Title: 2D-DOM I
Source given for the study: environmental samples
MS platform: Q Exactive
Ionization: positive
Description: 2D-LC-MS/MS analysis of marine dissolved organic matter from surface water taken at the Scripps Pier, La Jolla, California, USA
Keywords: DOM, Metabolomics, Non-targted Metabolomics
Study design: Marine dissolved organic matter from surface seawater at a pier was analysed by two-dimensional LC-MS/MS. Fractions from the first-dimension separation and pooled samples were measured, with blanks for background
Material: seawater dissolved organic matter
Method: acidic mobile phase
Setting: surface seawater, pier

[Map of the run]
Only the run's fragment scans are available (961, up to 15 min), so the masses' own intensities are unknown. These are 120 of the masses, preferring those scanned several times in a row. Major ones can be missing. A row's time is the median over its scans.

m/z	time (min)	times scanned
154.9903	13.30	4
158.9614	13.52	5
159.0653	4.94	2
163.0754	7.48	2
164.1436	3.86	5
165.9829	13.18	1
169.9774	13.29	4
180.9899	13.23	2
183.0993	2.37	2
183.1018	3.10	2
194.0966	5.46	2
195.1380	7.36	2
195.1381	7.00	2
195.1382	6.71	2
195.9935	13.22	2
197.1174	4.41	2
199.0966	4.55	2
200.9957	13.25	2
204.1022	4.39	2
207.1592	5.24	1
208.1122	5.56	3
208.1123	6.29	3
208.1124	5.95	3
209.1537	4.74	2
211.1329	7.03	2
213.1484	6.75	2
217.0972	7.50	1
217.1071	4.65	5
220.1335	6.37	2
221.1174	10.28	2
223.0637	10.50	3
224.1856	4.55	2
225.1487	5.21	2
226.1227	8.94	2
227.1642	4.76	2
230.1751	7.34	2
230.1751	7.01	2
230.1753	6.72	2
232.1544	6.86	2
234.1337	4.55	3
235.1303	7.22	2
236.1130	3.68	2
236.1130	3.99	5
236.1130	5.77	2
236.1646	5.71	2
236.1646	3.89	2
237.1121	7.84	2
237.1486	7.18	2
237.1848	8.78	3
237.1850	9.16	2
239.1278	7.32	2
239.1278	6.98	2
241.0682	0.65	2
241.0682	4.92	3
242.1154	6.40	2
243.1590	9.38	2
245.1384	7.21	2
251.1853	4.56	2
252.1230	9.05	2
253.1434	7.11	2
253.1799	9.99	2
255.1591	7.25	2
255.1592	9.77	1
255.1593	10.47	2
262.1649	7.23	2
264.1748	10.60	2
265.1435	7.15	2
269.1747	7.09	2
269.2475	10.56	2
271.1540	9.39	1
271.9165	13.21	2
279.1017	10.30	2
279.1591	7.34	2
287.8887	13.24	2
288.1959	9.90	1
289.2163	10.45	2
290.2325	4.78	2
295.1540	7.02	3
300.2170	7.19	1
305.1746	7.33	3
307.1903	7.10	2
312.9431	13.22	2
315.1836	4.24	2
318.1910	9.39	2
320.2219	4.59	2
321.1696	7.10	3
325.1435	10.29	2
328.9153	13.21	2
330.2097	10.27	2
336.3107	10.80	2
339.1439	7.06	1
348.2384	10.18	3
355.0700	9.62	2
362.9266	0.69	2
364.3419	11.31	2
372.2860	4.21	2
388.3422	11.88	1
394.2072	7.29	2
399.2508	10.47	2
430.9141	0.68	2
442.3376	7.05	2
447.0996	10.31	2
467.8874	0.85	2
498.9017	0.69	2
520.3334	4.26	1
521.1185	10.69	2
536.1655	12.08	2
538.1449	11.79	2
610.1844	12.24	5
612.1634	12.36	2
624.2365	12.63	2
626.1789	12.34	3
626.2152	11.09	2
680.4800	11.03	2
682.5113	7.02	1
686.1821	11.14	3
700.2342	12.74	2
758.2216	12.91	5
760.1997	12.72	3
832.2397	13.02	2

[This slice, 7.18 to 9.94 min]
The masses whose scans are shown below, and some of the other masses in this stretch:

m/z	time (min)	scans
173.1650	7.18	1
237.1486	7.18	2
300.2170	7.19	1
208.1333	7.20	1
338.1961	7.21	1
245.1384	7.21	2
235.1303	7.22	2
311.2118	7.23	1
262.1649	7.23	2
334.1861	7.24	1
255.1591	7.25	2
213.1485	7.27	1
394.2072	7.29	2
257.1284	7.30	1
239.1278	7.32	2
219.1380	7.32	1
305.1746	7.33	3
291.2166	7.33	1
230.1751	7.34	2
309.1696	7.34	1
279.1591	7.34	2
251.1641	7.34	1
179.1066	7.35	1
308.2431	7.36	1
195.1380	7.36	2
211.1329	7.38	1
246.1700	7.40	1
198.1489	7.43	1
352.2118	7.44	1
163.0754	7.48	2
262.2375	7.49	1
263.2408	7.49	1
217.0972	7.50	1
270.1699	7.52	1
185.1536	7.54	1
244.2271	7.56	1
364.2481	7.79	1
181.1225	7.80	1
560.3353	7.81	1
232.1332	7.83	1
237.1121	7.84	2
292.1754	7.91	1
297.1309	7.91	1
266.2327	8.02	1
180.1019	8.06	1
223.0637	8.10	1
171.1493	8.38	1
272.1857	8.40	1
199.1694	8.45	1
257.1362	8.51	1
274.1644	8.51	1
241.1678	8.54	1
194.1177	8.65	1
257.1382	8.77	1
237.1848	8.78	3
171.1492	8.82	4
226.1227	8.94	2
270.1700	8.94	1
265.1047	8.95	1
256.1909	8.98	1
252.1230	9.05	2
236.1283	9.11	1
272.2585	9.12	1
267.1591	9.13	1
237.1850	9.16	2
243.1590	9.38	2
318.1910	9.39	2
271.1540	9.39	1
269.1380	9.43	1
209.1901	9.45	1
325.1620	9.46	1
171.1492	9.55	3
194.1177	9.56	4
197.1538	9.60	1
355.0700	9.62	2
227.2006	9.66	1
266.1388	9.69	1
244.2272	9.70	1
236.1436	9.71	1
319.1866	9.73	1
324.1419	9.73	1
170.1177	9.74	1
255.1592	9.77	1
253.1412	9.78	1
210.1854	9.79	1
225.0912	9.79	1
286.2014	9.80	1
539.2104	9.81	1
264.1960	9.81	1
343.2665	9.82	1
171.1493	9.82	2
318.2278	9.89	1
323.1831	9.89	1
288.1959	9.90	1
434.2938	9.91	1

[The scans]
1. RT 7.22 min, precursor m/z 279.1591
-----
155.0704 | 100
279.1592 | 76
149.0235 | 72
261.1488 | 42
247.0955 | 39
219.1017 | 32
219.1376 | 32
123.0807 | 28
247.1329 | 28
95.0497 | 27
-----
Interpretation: Ion formula C16H23O4+; adduct and structure open.
Annotated peaks: 279.1592: C16H23O4+ precursor | 261.1488: C16H21O3+ | 247.1329: C15H19O3+ | 219.1376: C14H19O2+ | 219.1017: C13H15O3+ | 155.0704: C8H11O3+ | 149.0235: C8H5O3+ | 123.0807: C8H11O+ | 95.0497: C6H7O+

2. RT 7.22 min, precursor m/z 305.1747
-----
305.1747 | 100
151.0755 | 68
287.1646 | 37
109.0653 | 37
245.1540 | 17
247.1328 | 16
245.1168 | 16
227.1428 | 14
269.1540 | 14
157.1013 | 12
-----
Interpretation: Ion formula C18H25O4+; adduct and structure open.
Annotated peaks: 305.1747: C18H25O4+ precursor | 287.1646: C18H23O3+ | 269.1540: C18H21O2+ | 247.1328: C15H19O3+ | 245.1540: C16H21O2+ | 245.1168: C15H17O3+ | 227.1428: C16H19O+ | 157.1013: C12H13+ | 151.0755: C9H11O2+ | 109.0653: C7H9O+

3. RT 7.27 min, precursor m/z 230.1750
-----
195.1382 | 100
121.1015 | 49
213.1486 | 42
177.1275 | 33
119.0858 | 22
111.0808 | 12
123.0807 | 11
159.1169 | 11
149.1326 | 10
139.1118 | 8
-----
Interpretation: Ion C12H24NO3+, likely [M+NH4]+ of C12H20O3; structure open.
Annotated peaks: 213.1486: C12H21O3+ | 195.1382: C12H19O2+ | 177.1275: C12H17O+ | 159.1169: C12H15+ | 149.1326: C11H17+ | 139.1118: C9H15O+ | 123.0807: C8H11O+ | 121.1015: C9H13+ | 119.0858: C9H11+ | 111.0808: C7H11O+

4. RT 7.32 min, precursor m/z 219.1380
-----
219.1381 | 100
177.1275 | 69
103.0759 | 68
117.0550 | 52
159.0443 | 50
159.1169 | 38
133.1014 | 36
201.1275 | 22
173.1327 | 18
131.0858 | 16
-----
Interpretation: Ion formula C14H19O2+; adduct and structure open.
Annotated peaks: 219.1381: C14H19O2+ precursor | 201.1275: C14H17O+ | 177.1275: C12H17O+ | 173.1327: C13H17+ | 159.1169: C12H15+ | 133.1014: C10H13+ | 131.0858: C10H11+ | 103.0759: C5H11O2+

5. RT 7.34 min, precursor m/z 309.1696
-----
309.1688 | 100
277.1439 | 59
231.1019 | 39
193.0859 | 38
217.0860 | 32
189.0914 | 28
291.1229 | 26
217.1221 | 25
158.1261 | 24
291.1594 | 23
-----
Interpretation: Ion formula C17H25O5+; adduct and structure open.
Annotated peaks: 309.1688: C17H25O5+ precursor | 291.1594: C17H23O4+ | 277.1439: C16H21O4+ | 231.1019: C14H15O3+ | 217.1221: C14H17O2+ | 193.0859: C11H13O3+ | 189.0914: C12H13O2+

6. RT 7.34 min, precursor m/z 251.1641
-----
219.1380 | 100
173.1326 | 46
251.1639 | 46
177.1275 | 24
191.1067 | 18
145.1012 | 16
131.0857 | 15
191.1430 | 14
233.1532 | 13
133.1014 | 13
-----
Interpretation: Level 3: related to the [M+H]+ ion of Methyl jasmonate, CCC=CCC1C(=O)CCC1CC(=O)OC, with +C2H2 (+26.0157 Da). So [M+H]+ of C15H22O3. Reads as C2H2 more (two carbons and a double bond). The scaffold is a hypothesis.
Annotated peaks: 251.1639: C15H23O3+ precursor | 233.1532: C15H21O2+ | 219.1380: C14H19O2+ | 191.1430: C13H19O+ | 191.1067: C12H15O2+ | 177.1275: C12H17O+ | 173.1326: C13H17+ | 145.1012: C11H13+ | 133.1014: C10H13+ | 131.0857: C10H11+

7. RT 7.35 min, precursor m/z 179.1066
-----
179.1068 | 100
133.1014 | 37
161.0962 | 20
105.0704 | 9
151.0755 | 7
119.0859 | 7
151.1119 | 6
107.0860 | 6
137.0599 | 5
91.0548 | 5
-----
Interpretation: Ion formula C11H15O2+; adduct and structure open.
Annotated peaks: 179.1068: C11H15O2+ precursor | 161.0962: C11H13O+ | 151.1119: C10H15O+ | 151.0755: C9H11O2+ | 137.0599: C8H9O2+ | 133.1014: C10H13+ | 119.0859: C9H11+ | 107.0860: C8H11+ | 105.0704: C8H9+ | 91.0548: C7H7+

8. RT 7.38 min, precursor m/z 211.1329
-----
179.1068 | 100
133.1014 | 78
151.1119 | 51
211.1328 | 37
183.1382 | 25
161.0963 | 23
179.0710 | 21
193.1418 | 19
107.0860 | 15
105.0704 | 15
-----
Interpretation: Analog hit: Methyl jasmonate | CCC=CCC1C(=O)CCC1CC(=O)OC | [M+H]+ | delta -14.0157 | -CH2. Formula C12H18O3, [M+H]+. Most simply one CH2 fewer (demethylated form or lower homolog), position undetermined. The link is tentative.
Annotated peaks: 211.1328: C12H19O3+ precursor | 179.1068: C11H15O2+ | 161.0963: C11H13O+ | 151.1119: C10H15O+ | 133.1014: C10H13+ | 107.0860: C8H11+ | 105.0704: C8H9+

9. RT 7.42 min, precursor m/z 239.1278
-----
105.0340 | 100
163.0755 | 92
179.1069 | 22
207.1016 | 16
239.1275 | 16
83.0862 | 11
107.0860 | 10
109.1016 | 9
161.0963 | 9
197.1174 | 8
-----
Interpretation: Ion C13H19O4+, likely [M+H]+ of C13H18O4; structure open.
Annotated peaks: 239.1275: C13H19O4+ precursor | 207.1016: C12H15O3+ | 197.1174: C11H17O3+ | 179.1069: C11H15O2+ | 163.0755: C10H11O2+ | 161.0963: C11H13O+ | 109.1016: C8H13+ | 107.0860: C8H11+ | 105.0340: C7H5O+ | 83.0862: C6H11+

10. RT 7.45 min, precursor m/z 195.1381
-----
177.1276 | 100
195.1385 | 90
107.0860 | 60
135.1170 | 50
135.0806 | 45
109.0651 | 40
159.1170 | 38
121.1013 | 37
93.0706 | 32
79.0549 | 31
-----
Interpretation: Comes out with scan 3, and together they fit one molecule, C12H20O3, as [M+NH4]+ there and [M+H-H2O]+ here. That would make the ion C12H19O2+.
Annotated peaks: 195.1385: C12H19O2+ precursor | 177.1276: C12H17O+ | 159.1170: C12H15+ | 135.1170: C10H15+ | 135.0806: C9H11O+ | 121.1013: C9H13+ | 109.0651: C7H9O+ | 107.0860: C8H11+ | 93.0706: C7H9+ | 79.0549: C6H7+

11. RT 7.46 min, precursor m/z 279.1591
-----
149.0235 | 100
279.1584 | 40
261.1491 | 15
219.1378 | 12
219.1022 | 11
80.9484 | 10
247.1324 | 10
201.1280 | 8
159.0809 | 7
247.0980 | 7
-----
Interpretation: Ion formula C16H23O4+; adduct and structure open.
Annotated peaks: 279.1584: C16H23O4+ precursor | 261.1491: C16H21O3+ | 247.1324: C15H19O3+ | 219.1378: C14H19O2+ | 219.1022: C13H15O3+ | 201.1280: C14H17O+ | 159.0809: C11H11O+ | 149.0235: C8H5O3+

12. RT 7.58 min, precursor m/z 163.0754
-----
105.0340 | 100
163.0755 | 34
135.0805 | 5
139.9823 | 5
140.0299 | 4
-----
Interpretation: Ion formula C10H11O2+; adduct and structure open.
Annotated peaks: 163.0755: C10H11O2+ precursor | 135.0805: C9H11O+ | 105.0340: C7H5O+

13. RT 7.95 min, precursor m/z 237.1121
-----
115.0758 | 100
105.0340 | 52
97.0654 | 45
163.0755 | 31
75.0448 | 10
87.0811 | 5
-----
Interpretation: Ion formula C13H17O4+; adduct and structure open.
Annotated peaks: 163.0755: C10H11O2+ | 115.0758: C6H11O2+ | 105.0340: C7H5O+ | 97.0654: C6H9O+ | 87.0811: C5H11O+ | 75.0448: C3H7O2+

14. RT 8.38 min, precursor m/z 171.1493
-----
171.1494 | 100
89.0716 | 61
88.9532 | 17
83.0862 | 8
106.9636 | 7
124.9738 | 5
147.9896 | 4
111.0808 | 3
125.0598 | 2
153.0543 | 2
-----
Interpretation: Ion C9H19N2O+, likely [M+H]+ of C9H18N2O; structure open.
Annotated peaks: 171.1494: C9H19N2O+ precursor | 111.0808: C7H11O+ | 89.0716: C3H9N2O+ | 83.0862: C6H11+

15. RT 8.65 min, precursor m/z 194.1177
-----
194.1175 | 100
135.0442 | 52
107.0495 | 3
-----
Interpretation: Ion formula C11H16NO2+; adduct and structure open.
Annotated peaks: 194.1175: C11H16NO2+ precursor | 135.0442: C8H7O2+ | 107.0495: C7H7O+

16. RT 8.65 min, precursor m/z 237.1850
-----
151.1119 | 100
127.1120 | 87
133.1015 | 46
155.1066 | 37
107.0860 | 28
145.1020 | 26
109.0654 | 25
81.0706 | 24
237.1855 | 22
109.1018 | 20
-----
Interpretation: Ion formula C15H25O2+; adduct and structure open.
Annotated peaks: 237.1855: C15H25O2+ precursor | 155.1066: C9H15O2+ | 151.1119: C10H15O+ | 133.1015: C10H13+ | 127.1120: C8H15O+ | 109.1018: C8H13+ | 109.0654: C7H9O+ | 107.0860: C8H11+ | 81.0706: C6H9+

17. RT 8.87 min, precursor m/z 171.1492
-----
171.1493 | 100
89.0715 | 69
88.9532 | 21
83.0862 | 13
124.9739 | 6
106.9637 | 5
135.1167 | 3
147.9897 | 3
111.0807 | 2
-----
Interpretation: Ion C9H19N2O+, likely [M+H]+ of C9H18N2O; structure open.
Annotated peaks: 171.1493: C9H19N2O+ precursor | 89.0715: C3H9N2O+ | 83.0862: C6H11+

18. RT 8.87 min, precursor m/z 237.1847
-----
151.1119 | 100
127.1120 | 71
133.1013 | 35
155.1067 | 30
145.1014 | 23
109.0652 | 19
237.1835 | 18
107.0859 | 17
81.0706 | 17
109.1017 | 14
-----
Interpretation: Ion formula C15H25O2+; adduct and structure open.
Annotated peaks: 237.1835: C15H25O2+ precursor | 155.1067: C9H15O2+ | 151.1119: C10H15O+ | 133.1013: C10H13+ | 127.1120: C8H15O+ | 109.1017: C8H13+ | 109.0652: C7H9O+ | 107.0859: C8H11+ | 81.0706: C6H9+

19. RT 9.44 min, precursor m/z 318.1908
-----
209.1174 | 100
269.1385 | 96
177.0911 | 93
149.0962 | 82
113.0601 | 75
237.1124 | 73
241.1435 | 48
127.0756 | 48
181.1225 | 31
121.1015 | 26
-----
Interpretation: Ion C15H28NO6+, likely [M+NH4]+ of C15H24O6; structure open.
Annotated peaks: 269.1385: C14H21O5+ | 241.1435: C13H21O4+ | 237.1124: C13H17O4+ | 209.1174: C12H17O3+ | 181.1225: C11H17O2+ | 149.0962: C10H13O+ | 127.0756: C7H11O2+ | 121.1015: C9H13+ | 113.0601: C6H9O2+

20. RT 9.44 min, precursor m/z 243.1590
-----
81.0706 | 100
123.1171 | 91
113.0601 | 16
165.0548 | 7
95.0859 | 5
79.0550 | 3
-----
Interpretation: Ion C13H23O4+, likely [M+H]+ of C13H22O4; structure open.
Annotated peaks: 123.1171: C9H15+ | 113.0601: C6H9O2+ | 95.0859: C7H11+ | 81.0706: C6H9+

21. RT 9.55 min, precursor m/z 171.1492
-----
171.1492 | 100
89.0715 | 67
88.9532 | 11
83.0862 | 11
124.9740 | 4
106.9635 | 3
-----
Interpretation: Ion C9H19N2O+, likely [M+H]+ of C9H18N2O; structure open.
Annotated peaks: 171.1492: C9H19N2O+ precursor | 89.0715: C3H9N2O+ | 83.0862: C6H11+
Structure candidates for C9H18N2O [M+H]+, most likely first: 2-amino-N-cyclohexylpropanamide, CC(N)C(=O)NC1CCCCC1 0.06 | 2-(methylamino)-N-(1-methylcyclopentyl)acetamide, CNCC(=O)NC1(C)CCCC1 0.04 | 1-Cyclohexyl-3-ethylurea, CCNC(=O)NC1CCCCC1 0.04 | other 0.86

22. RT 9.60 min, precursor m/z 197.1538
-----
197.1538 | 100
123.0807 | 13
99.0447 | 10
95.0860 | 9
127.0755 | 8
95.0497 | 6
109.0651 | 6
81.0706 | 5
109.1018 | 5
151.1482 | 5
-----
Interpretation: Ion formula C12H21O2+; adduct and structure open.
Annotated peaks: 197.1538: C12H21O2+ precursor | 151.1482: C11H19+ | 127.0755: C7H11O2+ | 123.0807: C8H11O+ | 109.1018: C8H13+ | 109.0651: C7H9O+ | 99.0447: C5H7O2+ | 95.0860: C7H11+ | 95.0497: C6H7O+ | 81.0706: C6H9+

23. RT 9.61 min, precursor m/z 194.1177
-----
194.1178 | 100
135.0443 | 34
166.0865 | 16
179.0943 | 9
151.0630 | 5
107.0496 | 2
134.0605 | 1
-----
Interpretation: Ion formula C11H16NO2+; adduct and structure open.
Annotated peaks: 194.1178: C11H16NO2+ precursor | 179.0943: C10H13NO2+• | 166.0865: C9H12NO2+ | 151.0630: C8H9NO2+• | 135.0443: C8H7O2+ | 107.0496: C7H7O+
Structure candidates, most likely first: Ethyl 4-(dimethylamino)benzoate, CCOC(=O)c1ccc(N(C)C)cc1 as [M+H]+ 0.24 | 2-ethoxy-4-[1-hydroxy-2-(methylamino)ethyl]phenol, CCOc1cc(C(O)CNC)ccc1O as [M+H-H2O]+ 0.07 | other 0.69

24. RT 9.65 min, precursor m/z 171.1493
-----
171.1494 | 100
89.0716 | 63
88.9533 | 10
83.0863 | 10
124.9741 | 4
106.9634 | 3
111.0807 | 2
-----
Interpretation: Ion C9H19N2O+, likely [M+H]+ of C9H18N2O; structure open.
Annotated peaks: 171.1494: C9H19N2O+ precursor | 89.0716: C3H9N2O+ | 83.0863: C6H11+
Structure candidates for C9H18N2O [M+H]+, most likely first: 2-amino-N-cyclohexylpropanamide, CC(N)C(=O)NC1CCCCC1 0.06 | 2-(methylamino)-N-(1-methylcyclopentyl)acetamide, CNCC(=O)NC1(C)CCCC1 0.04 | 1-Cyclohexyl-3-ethylurea, CCNC(=O)NC1CCCCC1 0.04 | other 0.86

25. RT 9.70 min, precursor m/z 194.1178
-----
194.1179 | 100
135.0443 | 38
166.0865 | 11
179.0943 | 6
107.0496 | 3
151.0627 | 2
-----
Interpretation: Ion formula C11H16NO2+; adduct and structure open.
Annotated peaks: 194.1179: C11H16NO2+ precursor | 179.0943: C10H13NO2+• | 166.0865: C9H12NO2+ | 135.0443: C8H7O2+ | 107.0496: C7H7O+
Structure candidates, most likely first: Ethyl 4-(dimethylamino)benzoate, CCOC(=O)c1ccc(N(C)C)cc1 as [M+H]+ 0.24 | 2-ethoxy-4-[1-hydroxy-2-(methylamino)ethyl]phenol, CCOc1cc(C(O)CNC)ccc1O as [M+H-H2O]+ 0.07 | other 0.69

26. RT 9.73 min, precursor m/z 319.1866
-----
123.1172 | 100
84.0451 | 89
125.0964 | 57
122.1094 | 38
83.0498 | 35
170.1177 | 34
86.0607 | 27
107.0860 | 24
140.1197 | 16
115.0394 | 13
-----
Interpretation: Ion formula probably C14H27N2O6+. This ion alone may not settle the call.
Annotated peaks: 170.1177: C9H16NO2+ | 125.0964: C8H13O+ | 123.1172: C9H15+ | 115.0394: C5H7O3+ | 107.0860: C8H11+ | 86.0607: C4H8NO+ | 84.0451: C4H6NO+ | 83.0498: C5H7O+

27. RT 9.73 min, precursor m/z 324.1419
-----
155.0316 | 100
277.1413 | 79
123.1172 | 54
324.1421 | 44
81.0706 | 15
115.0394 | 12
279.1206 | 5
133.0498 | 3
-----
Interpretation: Ion C14H23NNaO6+, likely [M+Na]+ of C14H23NO6; structure open.
Annotated peaks: 324.1421: C14H23NNaO6+ precursor | 279.1206: C13H20NaO5+ | 155.0316: C5H8NaO4+ | 123.1172: C9H15+ | 115.0394: C5H7O3+ | 81.0706: C6H9+

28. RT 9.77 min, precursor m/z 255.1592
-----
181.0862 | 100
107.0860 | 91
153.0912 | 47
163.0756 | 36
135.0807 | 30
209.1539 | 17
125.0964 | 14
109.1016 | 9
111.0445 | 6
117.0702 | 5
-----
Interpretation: Ion formula C14H23O4+; adduct and structure open.
Annotated peaks: 209.1539: C13H21O2+ | 181.0862: C10H13O3+ | 153.0912: C9H13O2+ | 135.0807: C9H11O+ | 125.0964: C8H13O+ | 117.0702: C9H9+ | 111.0445: C6H7O2+ | 109.1016: C8H13+ | 107.0860: C8H11+

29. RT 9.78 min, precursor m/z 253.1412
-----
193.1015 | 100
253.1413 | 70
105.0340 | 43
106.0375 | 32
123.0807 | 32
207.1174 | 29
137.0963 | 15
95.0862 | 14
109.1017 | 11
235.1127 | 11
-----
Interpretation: Ion formula probably C12H22NaO4+. A better scan would help confirm this.

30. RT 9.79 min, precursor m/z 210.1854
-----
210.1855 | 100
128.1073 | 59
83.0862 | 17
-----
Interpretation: Ion formula C13H24NO+; adduct and structure open.
Annotated peaks: 210.1855: C13H24NO+ precursor | 128.1073: C7H14NO+ | 83.0862: C6H11+

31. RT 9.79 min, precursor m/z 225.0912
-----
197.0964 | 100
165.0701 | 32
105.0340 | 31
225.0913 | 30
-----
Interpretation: Ion formula C15H13O2+; adduct and structure open.
Annotated peaks: 225.0913: C15H13O2+ precursor | 197.0964: C14H13O+ | 165.0701: C13H9+ | 105.0340: C7H5O+

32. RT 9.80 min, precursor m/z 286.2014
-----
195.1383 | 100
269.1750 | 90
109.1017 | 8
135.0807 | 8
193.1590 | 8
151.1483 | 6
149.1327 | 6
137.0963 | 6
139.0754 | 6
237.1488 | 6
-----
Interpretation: Ion formula C15H28NO4+; adduct and structure open.
Annotated peaks: 269.1750: C15H25O4+ | 237.1488: C14H21O3+ | 195.1383: C12H19O2+ | 193.1590: C13H21O+ | 151.1483: C11H19+ | 149.1327: C11H17+ | 139.0754: C8H11O2+ | 137.0963: C9H13O+ | 135.0807: C9H11O+ | 109.1017: C8H13+

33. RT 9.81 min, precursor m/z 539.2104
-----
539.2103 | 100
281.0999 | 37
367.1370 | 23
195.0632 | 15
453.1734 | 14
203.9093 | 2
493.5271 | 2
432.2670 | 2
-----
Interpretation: Ion formula C24H36NaO12+; adduct and structure open.
Annotated peaks: 539.2103: C24H36NaO12+ precursor | 453.1734: C20H30NaO10+ | 367.1370: C16H24NaO8+ | 281.0999: C12H18NaO6+ | 195.0632: C8H12NaO4+

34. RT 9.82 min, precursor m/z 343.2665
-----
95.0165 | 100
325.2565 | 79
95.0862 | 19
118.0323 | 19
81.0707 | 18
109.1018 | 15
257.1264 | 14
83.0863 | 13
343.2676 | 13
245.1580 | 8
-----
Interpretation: Ion C20H39O2S+, likely [M+H]+ of C20H38O2S; structure open.
Annotated peaks: 343.2676: C20H39O2S+ precursor | 325.2565: C20H37OS+ | 245.1580: C13H25O2S+ | 109.1018: C8H13+ | 95.0862: C7H11+ | 95.0165: C2H7O2S+ | 83.0863: C6H11+ | 81.0707: C6H9+
Structure candidates for C20H38O2S [M+H]+, most likely first: CCCCCC=CCC=CCCCCCCCCS(=O)CCO (in silico) 0.18 | other 0.82

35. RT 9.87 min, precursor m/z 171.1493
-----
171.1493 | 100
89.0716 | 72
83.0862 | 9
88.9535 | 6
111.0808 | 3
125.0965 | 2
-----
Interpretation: Ion C9H19N2O+, likely [M+H]+ of C9H18N2O; structure open.
Annotated peaks: 171.1493: C9H19N2O+ precursor | 111.0808: C7H11O+ | 89.0716: C3H9N2O+ | 83.0862: C6H11+
Structure candidates for C9H18N2O [M+H]+, most likely first: 2-amino-N-cyclohexylpropanamide, CC(N)C(=O)NC1CCCCC1 0.06 | 2-(methylamino)-N-(1-methylcyclopentyl)acetamide, CNCC(=O)NC1(C)CCCC1 0.04 | 1-Cyclohexyl-3-ethylurea, CCNC(=O)NC1CCCCC1 0.04 | other 0.86

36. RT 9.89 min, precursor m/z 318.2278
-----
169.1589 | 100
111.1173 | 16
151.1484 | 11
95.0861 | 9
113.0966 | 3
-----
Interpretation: Ion C16H32NO5+, likely [M+NH4]+ of C16H28O5; structure open.
Annotated peaks: 169.1589: C11H21O+ | 151.1484: C11H19+ | 111.1173: C8H15+ | 95.0861: C7H11+

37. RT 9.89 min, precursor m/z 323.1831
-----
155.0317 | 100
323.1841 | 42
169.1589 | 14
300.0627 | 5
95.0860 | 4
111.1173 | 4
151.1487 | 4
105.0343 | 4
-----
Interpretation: Comes out with scan 36, and the two masses fit one molecule, C16H28O5, as [M+NH4]+ there and [M+Na]+ here. That would make the ion C16H28NaO5+.
Annotated peaks: 323.1841: C16H28NaO5+ precursor | 169.1589: C11H21O+ | 155.0317: C5H8NaO4+ | 151.1487: C11H19+ | 111.1173: C8H15+ | 95.0860: C7H11+

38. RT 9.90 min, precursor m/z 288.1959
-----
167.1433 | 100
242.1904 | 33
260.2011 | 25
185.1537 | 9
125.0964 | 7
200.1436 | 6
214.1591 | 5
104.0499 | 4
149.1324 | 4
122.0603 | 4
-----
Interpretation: Ion formula C18H26NO2+; adduct and structure open.
Annotated peaks: 260.2011: C17H26NO+ | 242.1904: C17H24N+ | 214.1591: C15H20N+ | 200.1436: C14H18N+ | 185.1537: C11H21O2+ | 167.1433: C11H19O+ | 149.1324: C11H17+ | 125.0964: C8H13O+ | 104.0499: C7H6N+

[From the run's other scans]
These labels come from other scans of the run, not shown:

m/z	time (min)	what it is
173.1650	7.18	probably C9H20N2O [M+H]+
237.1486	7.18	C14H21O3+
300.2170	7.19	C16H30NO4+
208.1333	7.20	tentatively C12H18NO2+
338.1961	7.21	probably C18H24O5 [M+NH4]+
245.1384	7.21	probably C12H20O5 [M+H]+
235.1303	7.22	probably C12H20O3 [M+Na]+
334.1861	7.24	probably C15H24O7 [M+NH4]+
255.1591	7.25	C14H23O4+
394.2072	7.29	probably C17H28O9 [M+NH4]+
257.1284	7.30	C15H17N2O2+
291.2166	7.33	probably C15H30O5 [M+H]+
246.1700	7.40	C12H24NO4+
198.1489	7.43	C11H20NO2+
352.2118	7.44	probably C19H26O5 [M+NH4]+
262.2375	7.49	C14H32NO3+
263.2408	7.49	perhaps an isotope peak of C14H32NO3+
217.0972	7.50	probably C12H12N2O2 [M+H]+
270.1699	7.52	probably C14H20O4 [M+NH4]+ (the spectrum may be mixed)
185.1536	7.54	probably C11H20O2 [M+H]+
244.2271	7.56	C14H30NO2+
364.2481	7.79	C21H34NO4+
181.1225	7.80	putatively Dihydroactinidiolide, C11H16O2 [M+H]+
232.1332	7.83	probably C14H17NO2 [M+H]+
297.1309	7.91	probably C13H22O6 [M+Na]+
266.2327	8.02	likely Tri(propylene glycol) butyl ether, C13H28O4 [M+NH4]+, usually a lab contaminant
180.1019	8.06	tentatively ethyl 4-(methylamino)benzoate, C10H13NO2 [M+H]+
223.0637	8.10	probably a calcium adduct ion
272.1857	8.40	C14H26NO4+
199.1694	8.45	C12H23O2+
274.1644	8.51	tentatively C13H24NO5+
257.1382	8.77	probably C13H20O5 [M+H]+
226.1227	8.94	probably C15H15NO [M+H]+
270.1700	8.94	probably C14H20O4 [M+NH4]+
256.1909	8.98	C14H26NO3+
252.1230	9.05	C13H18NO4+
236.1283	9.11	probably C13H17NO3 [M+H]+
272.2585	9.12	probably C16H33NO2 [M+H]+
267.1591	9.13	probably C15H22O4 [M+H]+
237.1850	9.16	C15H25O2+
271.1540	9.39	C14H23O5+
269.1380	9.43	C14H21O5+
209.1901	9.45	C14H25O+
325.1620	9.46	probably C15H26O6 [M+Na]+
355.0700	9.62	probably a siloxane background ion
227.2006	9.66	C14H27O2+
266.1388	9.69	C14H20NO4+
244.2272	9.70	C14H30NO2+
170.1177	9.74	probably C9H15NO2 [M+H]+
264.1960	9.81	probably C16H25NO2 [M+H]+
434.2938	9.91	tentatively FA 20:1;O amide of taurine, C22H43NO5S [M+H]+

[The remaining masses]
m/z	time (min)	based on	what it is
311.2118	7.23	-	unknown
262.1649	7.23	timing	probably [M+NH4]+ of the molecule that gives 245.1384 (C12H20O5)
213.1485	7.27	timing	probably [M+H]+ of the molecule that gives 235.1303 (C12H20O3)
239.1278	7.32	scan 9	probably C13H18O4 [M+H]+
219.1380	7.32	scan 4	C14H19O2+
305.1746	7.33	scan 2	C18H25O4+
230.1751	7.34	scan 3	probably C12H20O3 [M+NH4]+
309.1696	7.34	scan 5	C17H25O5+
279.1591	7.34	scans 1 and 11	C16H23O4+
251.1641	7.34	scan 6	probably C15H22O3 [M+H]+
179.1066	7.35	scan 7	C11H15O2+
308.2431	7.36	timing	probably [M+NH4]+ of the molecule that gives 291.2166 (C15H30O5)
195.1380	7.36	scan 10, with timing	probably [M+H-H2O]+ of the molecule that gives 230.1751 (C12H20O3)
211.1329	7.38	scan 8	probably C12H18O3 [M+H]+
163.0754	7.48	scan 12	C10H11O2+
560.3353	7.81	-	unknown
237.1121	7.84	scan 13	C13H17O4+
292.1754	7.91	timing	probably [M+NH4]+ of the molecule that gives 297.1309 (C13H22O6)
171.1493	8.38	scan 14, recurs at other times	probably C9H18N2O [M+H]+ (perhaps background, or a peak's tail)
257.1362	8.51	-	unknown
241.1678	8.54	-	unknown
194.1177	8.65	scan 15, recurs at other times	C11H16NO2+ (perhaps background, or a peak's tail)
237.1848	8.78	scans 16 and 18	C15H25O2+
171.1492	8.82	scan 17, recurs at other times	probably C9H18N2O [M+H]+ (perhaps background, or a peak's tail)
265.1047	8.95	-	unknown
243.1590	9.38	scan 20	probably C13H22O4 [M+H]+
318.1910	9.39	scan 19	probably C15H24O6 [M+NH4]+
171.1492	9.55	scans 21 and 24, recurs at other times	probably C9H18N2O [M+H]+ (perhaps background, or a peak's tail)
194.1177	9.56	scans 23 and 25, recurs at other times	C11H16NO2+ (perhaps background, or a peak's tail)
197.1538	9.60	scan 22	C12H21O2+
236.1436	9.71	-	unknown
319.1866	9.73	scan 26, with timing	probably [M+NH4]+ of the molecule that gives 324.1419 (C14H23NO6)
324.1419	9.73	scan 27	probably C14H23NO6 [M+Na]+
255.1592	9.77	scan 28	C14H23O4+
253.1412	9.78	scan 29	tentatively C12H22NaO4+
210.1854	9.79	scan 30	C13H24NO+
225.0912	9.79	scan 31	C15H13O2+
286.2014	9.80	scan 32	C15H28NO4+
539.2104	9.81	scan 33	C24H36NaO12+
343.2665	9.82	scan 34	probably C20H38O2S [M+H]+
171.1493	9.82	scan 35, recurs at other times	probably C9H18N2O [M+H]+ (perhaps background, or a peak's tail)
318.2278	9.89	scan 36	probably C16H28O5 [M+NH4]+
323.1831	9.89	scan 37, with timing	probably [M+Na]+ of the molecule that gives 318.2278 (C16H28O5)
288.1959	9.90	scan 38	C18H26NO2+

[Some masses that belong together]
- At 7.21 min, 2 masses probably come from one molecule, C12H20O5: 245.1384 [M+H]+ and 262.1649 [M+NH4]+.
- At 7.22 min, 2 masses probably come from one molecule, C12H20O3: 235.1303 [M+Na]+ and 213.1485 [M+H]+.
- At 7.33 min, 2 masses probably come from one molecule, C15H30O5: 291.2166 [M+H]+ and 308.2431 [M+NH4]+.
- At 7.34 min, 2 masses probably come from one molecule, C12H20O3: 230.1751 [M+NH4]+ and 195.1380 [M+H-H2O]+.
- At 7.91 min, 2 masses probably come from one molecule, C13H22O6: 297.1309 [M+Na]+ and 292.1754 [M+NH4]+.
- At 9.73 min, 2 masses probably come from one molecule, C14H23NO6: 324.1419 [M+Na]+ and 319.1866 [M+NH4]+.
- At 9.89 min, 2 masses probably come from one molecule, C16H28O5: 318.2278 [M+NH4]+ and 323.1831 [M+Na]+.